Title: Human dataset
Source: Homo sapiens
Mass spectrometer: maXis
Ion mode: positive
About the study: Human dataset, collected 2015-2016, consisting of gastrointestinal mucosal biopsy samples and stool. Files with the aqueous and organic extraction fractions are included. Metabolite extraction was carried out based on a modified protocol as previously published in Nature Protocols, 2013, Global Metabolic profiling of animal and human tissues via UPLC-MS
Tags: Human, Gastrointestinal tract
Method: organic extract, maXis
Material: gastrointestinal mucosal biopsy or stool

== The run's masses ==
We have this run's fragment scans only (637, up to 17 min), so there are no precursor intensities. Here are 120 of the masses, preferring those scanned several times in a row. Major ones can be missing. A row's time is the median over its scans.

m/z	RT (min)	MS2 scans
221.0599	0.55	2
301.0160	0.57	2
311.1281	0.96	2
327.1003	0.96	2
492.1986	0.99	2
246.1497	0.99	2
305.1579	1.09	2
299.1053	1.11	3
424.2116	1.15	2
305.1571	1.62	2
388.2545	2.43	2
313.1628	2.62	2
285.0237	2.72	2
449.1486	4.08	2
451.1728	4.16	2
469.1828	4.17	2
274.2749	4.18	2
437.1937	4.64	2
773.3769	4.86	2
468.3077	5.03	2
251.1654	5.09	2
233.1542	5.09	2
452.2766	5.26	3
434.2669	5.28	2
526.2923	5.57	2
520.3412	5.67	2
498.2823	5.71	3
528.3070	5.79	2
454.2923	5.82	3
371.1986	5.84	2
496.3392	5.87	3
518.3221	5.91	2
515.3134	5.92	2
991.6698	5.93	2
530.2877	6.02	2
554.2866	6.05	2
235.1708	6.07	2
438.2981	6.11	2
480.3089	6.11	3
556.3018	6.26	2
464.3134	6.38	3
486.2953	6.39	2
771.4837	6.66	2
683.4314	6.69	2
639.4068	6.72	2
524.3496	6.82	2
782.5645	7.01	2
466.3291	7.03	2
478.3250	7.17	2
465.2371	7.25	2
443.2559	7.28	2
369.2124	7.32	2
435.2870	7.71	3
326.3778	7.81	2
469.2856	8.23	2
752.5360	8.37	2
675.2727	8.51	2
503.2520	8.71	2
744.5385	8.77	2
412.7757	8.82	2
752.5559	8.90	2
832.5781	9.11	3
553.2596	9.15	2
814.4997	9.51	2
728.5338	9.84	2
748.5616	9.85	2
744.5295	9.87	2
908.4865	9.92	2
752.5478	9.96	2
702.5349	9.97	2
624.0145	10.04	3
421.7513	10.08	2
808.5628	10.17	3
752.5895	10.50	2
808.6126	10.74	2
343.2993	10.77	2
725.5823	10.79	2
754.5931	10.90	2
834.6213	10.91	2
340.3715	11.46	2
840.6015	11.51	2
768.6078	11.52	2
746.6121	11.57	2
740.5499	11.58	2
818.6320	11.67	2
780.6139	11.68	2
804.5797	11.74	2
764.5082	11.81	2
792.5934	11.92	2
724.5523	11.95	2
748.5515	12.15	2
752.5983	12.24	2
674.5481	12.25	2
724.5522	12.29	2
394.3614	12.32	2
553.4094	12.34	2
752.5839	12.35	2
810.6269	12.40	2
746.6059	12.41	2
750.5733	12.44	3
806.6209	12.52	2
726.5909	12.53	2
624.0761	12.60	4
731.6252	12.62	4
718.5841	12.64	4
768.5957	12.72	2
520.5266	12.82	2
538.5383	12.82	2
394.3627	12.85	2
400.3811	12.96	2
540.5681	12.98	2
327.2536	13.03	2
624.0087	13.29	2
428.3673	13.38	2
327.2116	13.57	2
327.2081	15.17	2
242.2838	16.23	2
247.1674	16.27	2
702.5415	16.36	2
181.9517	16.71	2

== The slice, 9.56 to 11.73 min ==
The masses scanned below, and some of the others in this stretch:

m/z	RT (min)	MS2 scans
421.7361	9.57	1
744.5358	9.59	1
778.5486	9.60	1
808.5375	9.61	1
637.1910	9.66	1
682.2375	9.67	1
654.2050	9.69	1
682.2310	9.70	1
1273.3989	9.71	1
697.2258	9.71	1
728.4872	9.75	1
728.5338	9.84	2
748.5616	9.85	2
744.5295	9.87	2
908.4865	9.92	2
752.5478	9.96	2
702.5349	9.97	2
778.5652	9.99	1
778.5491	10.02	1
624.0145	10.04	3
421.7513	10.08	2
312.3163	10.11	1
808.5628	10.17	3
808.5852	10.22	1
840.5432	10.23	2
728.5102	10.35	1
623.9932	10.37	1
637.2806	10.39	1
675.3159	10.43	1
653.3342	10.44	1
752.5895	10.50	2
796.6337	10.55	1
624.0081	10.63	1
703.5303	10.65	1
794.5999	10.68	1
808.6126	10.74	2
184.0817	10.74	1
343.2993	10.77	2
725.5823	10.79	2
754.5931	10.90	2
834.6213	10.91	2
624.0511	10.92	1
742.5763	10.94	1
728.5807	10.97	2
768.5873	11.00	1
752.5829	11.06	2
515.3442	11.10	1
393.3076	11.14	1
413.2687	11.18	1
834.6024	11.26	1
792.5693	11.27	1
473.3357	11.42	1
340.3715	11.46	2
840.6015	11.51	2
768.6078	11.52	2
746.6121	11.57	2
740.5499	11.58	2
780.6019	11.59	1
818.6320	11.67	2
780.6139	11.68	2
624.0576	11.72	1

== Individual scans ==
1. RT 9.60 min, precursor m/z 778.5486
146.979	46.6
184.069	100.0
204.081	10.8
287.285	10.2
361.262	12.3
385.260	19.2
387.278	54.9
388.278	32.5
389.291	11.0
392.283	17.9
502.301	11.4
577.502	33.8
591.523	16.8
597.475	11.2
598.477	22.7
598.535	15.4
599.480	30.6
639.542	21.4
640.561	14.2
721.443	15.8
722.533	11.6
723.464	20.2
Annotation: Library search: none. Formula: undetermined.

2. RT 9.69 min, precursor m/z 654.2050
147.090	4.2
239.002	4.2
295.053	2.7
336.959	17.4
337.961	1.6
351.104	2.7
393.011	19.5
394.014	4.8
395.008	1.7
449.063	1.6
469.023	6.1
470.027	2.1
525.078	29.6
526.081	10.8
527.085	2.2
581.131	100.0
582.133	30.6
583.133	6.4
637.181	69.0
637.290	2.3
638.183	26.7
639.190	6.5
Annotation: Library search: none. Formula candidates: C29H34F2N3O12+ 0.13. Neutral losses: NH3 to 637.181.

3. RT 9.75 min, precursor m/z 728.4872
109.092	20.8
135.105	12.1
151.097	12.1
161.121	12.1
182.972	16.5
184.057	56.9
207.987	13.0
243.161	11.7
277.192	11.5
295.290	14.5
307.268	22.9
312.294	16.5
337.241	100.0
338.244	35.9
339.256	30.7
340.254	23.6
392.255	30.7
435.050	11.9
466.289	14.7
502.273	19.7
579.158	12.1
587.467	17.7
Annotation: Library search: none. Formula: undetermined. Neutral losses: C2H8NO4P to 587.467.

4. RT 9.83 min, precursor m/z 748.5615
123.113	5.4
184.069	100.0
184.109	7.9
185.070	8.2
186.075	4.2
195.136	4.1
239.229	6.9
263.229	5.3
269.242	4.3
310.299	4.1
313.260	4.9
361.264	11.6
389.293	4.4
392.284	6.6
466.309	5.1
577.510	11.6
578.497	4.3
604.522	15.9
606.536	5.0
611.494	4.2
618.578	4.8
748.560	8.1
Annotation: Best ion formula, uncertain: C44H79NO6P+. Some main peaks are unassigned, so the spectrum may be mixed.

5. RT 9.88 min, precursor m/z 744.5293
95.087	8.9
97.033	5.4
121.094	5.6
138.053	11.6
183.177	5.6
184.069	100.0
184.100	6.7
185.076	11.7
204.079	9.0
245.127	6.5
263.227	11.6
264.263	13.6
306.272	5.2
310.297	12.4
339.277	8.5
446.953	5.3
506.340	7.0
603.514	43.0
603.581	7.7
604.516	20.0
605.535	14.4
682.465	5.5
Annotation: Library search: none. Formula: undetermined. Neutral losses: C2H8NO4P to 603.514.

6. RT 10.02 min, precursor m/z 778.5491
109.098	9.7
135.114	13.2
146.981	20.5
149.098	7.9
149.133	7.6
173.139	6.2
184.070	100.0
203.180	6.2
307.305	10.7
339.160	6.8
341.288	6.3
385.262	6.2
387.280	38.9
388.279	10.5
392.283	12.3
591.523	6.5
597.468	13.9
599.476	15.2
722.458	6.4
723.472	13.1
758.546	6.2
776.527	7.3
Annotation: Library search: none. Formula: undetermined. Low-mass fragments fit 149.133 C11H17+.

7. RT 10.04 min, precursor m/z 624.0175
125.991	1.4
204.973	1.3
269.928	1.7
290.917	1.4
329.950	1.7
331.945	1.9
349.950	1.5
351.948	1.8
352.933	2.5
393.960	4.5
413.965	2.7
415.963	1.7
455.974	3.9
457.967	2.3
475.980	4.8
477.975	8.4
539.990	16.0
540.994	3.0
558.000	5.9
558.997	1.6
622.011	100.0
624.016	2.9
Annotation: Likely inorganic or metal-containing ion.

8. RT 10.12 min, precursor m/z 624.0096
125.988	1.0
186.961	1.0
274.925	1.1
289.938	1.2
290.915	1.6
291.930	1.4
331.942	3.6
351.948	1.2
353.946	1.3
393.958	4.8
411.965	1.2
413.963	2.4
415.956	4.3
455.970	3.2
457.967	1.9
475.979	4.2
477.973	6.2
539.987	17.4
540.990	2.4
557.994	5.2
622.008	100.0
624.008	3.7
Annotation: Likely inorganic or metal-containing ion.

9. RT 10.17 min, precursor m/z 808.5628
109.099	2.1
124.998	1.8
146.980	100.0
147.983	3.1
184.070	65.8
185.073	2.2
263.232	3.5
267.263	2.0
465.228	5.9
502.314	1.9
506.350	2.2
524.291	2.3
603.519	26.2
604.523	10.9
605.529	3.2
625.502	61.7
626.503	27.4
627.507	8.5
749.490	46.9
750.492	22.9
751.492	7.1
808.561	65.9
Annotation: Best ion formula, uncertain: C42H83NO11P+. A better scan would help confirm this.
Peak assignments:
  808.561 precursor
  749.490 C39H74O11P+
  625.502 C37H69O7+
  603.519 C35H71O7+
Possible structures for C42H82NO11P [M+H]+ (probability):
  CCCCCCCCCCCCCCCC(=O)OCC(COP(=O)([O-])OCC[N+](C)(C)C)OC(=O)CCCCCCCC1OOC(CCCCCCCC)O1: 0.28
  other: 0.72

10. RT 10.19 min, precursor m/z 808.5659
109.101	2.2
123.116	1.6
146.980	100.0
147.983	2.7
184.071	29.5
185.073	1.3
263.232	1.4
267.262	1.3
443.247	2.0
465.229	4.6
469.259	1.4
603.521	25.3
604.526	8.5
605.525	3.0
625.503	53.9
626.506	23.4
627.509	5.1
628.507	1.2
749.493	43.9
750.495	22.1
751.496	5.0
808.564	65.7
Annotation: Best ion formula, uncertain: C42H83NO11P+. A better scan would help confirm this.
Peak assignments:
  808.564 precursor
  750.495 C38H73NO11P+
  749.493 C39H74O11P+
  625.503 C37H69O7+
Possible structures for C42H82NO11P [M+H]+ (probability):
  CCCCCCCCCCCCCCCC(=O)OCC(COP(=O)([O-])OCC[N+](C)(C)C)OC(=O)CCCCCCCC1OOC(CCCCCCCC)O1: 0.28
  other: 0.72

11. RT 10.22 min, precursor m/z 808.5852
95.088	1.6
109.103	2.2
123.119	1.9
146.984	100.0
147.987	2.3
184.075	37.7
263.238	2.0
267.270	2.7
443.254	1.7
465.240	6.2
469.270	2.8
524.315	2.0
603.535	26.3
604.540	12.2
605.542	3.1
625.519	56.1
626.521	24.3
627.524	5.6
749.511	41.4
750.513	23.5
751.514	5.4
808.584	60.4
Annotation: The ion is C44H84NNaO8P+.
Peak assignments:
  808.584 precursor
  749.511 C41H75NaO8P+
  465.240 C23H39NaO6P+
  184.075 C12H10NO+
  146.984 C4H4O4P+

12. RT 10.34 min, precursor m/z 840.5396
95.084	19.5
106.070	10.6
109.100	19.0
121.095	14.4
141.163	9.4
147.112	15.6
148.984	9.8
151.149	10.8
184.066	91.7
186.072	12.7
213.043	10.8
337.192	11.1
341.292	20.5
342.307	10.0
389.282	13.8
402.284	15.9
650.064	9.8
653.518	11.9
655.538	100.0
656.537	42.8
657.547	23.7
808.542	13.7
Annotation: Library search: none. Formula: undetermined. Low-mass fragments fit 151.149 C11H19+, 141.163 C10H21+.

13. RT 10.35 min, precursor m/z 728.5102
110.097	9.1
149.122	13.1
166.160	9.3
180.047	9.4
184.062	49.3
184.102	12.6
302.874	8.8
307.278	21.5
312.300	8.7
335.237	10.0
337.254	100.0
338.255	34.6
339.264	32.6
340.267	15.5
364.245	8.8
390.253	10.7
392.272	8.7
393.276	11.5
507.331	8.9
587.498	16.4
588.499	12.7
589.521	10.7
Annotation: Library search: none. Formula: undetermined. Low-mass fragments fit 110.097 C7H12N+.

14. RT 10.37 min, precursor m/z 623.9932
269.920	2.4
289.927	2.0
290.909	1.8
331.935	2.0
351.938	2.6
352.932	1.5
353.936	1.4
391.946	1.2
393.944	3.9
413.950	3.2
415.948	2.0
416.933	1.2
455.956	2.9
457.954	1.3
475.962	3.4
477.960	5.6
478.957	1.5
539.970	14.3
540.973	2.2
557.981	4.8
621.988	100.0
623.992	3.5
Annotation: Likely inorganic or metal-containing ion.

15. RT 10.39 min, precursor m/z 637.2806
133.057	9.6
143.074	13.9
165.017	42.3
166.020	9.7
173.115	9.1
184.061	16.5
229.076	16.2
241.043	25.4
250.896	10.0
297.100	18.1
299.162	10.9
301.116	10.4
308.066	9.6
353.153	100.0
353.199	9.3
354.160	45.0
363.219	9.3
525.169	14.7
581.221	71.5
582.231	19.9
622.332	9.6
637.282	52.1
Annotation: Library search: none. Formula: undetermined. Neutral losses: C4H8 to 581.221.

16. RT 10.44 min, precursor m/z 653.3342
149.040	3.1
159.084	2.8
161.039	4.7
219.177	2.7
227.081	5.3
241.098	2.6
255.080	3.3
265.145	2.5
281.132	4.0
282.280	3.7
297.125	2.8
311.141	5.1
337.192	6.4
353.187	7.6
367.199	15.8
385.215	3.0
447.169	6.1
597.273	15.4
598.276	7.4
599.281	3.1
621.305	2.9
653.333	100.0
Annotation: Ion C33H50N4NaO6S+, likely [M+Na]+ of C33H50N4O6S; structure open.
Peak assignments:
  653.333 precursor
  621.305 C32H46N4NaO5S+
  597.273 C29H42N4NaO6S+
  282.280 C18H36NO+
  219.177 C12H27OS+
  149.040 C7H10NaS+
Possible structures for C33H50N4O6S [M+Na]+ (probability):
  Remikiren, CC(C)(C)S(=O)(=O)CC(Cc1ccccc1)C(=O)NC(Cc1cnc[nH]1)C(=O)NC(CC1CCCCC1)C(O)C(O)C1CC1: 0.46
  other: 0.54

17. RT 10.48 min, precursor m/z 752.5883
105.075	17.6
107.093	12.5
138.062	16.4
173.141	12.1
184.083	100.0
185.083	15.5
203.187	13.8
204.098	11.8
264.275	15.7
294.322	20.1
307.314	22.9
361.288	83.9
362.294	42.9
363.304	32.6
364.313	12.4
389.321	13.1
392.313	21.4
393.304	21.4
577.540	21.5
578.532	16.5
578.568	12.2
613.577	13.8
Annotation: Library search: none. Formula: undetermined.

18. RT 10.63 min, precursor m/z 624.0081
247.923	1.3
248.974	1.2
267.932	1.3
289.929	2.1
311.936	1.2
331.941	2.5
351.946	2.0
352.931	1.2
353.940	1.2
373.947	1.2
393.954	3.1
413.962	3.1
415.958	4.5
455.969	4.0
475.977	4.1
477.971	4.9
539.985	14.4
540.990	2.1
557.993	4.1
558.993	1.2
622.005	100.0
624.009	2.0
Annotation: Likely inorganic or metal-containing ion.

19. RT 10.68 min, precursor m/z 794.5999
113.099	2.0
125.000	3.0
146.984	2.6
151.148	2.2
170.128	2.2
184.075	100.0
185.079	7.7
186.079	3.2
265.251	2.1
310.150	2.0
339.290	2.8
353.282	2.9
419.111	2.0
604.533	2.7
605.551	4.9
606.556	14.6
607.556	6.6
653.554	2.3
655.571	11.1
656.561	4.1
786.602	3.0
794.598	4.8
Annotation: Best ion formula, uncertain: C46H85NO7P+. A better scan would help confirm this.
Peak assignments:
  794.598 precursor
  656.561 C42H74NO4+
  184.075 C12H10NO+

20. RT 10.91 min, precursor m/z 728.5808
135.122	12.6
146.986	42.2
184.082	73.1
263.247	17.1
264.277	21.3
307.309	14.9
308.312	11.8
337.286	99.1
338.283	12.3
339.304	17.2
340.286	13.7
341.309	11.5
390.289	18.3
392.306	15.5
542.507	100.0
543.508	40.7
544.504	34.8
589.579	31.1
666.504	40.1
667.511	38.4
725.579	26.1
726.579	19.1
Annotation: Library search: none. Formula: undetermined.

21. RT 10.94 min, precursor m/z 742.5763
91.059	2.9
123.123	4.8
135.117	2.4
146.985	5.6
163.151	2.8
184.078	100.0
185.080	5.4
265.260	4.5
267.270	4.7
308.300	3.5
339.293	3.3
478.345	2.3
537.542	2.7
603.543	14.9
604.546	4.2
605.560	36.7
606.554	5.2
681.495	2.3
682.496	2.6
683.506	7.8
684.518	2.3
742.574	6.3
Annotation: Best ion formula, uncertain: C42H81NO7P+. A better scan would help confirm this. Some main peaks are unassigned, so the spectrum may be mixed.

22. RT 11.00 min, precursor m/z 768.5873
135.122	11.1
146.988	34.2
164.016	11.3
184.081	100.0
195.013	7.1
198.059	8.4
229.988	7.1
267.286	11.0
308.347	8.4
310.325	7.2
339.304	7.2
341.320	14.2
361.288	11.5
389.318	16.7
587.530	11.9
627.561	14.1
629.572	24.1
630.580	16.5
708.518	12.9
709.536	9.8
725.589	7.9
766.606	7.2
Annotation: Best ion formula, uncertain: C44H83NO7P+.

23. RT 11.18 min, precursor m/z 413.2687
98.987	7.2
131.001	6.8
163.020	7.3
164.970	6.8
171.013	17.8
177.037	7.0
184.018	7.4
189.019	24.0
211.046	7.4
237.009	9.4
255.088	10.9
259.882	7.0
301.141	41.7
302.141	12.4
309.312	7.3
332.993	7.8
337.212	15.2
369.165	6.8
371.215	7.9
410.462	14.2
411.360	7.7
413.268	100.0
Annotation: The ion is C24H38NaO4+. A better scan would help confirm this.

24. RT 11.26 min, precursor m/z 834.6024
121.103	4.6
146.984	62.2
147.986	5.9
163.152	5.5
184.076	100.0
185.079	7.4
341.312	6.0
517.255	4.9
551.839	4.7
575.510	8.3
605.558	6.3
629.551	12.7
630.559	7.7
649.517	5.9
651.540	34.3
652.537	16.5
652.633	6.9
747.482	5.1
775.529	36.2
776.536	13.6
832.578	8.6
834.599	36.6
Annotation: Tentatively the lipid PC 40:6 (C48H84NO8P, [M+H]+). A better scan would help confirm this.
Peak assignments:
  834.599 precursor
  775.529 C45H76O8P+
  652.633 C45H82NO+
  652.537 C39H75NO4P+
  629.551 C41H73O4+
  605.558 C36H78O4P+
  184.076 C12H10NO+
  146.984 C4H4O4P+

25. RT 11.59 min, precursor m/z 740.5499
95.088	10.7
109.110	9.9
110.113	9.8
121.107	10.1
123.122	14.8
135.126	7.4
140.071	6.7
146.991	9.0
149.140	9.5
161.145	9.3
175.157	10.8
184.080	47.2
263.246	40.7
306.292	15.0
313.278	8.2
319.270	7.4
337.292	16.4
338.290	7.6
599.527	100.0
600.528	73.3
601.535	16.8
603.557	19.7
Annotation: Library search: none. Formula: undetermined. Neutral losses: C2H8NO4P to 599.527. Low-mass fragments fit 149.140 C5H17N4O+.

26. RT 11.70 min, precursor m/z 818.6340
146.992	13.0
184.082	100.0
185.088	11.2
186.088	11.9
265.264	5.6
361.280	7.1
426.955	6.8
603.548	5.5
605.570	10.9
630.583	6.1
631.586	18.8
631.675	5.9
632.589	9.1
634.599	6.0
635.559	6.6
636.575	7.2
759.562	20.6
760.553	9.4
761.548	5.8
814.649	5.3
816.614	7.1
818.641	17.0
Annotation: Best ion formula, uncertain: C47H90NNaO6P+. This ion alone may not settle the call.

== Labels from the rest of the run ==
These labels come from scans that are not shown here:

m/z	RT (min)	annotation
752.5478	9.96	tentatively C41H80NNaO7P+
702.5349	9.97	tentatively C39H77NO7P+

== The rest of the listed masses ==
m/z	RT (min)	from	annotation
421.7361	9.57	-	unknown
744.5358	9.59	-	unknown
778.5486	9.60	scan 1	unknown
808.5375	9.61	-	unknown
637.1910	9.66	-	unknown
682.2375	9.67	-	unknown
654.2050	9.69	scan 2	unknown
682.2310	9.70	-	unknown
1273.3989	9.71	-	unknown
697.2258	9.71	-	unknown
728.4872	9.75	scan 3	unknown
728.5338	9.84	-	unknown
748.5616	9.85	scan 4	tentatively C44H79NO6P+ (the spectrum may be mixed)
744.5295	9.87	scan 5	unknown
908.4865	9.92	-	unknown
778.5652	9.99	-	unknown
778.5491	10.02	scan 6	unknown
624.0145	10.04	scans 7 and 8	probably an inorganic or metal-containing ion
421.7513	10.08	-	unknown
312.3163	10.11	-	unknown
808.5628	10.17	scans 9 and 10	tentatively C42H83NO11P+
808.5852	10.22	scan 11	C44H84NNaO8P+
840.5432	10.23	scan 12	unknown
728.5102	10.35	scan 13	unknown
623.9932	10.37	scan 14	probably an inorganic or metal-containing ion
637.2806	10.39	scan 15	unknown
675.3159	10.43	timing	probably [M+2Na-H]+ of the molecule that gives 653.3342 (C33H50N4O6S)
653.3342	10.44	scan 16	probably C33H50N4O6S [M+Na]+
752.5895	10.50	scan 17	unknown
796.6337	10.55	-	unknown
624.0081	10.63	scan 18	probably an inorganic or metal-containing ion
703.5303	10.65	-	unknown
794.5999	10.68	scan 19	tentatively C46H85NO7P+
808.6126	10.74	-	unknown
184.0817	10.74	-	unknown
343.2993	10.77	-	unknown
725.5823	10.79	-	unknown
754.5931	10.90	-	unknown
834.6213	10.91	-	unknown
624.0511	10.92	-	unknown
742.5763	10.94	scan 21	tentatively C42H81NO7P+ (the spectrum may be mixed)
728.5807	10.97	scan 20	unknown
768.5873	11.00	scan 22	tentatively C44H83NO7P+
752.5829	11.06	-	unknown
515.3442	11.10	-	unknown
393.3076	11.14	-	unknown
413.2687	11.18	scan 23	probably C24H38NaO4+
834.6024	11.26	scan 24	tentatively PC 40:6, C48H84NO8P [M+H]+
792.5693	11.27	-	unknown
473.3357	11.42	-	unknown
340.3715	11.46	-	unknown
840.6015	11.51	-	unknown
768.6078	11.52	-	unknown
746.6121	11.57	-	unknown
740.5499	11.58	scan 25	unknown
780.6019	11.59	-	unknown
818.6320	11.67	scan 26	tentatively C47H90NNaO6P+
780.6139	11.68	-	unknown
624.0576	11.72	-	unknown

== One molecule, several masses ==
- At 10.44 min, 2 masses probably come from one molecule, C33H50N4O6S: 653.3342 [M+Na]+ and 675.3159 [M+2Na-H]+.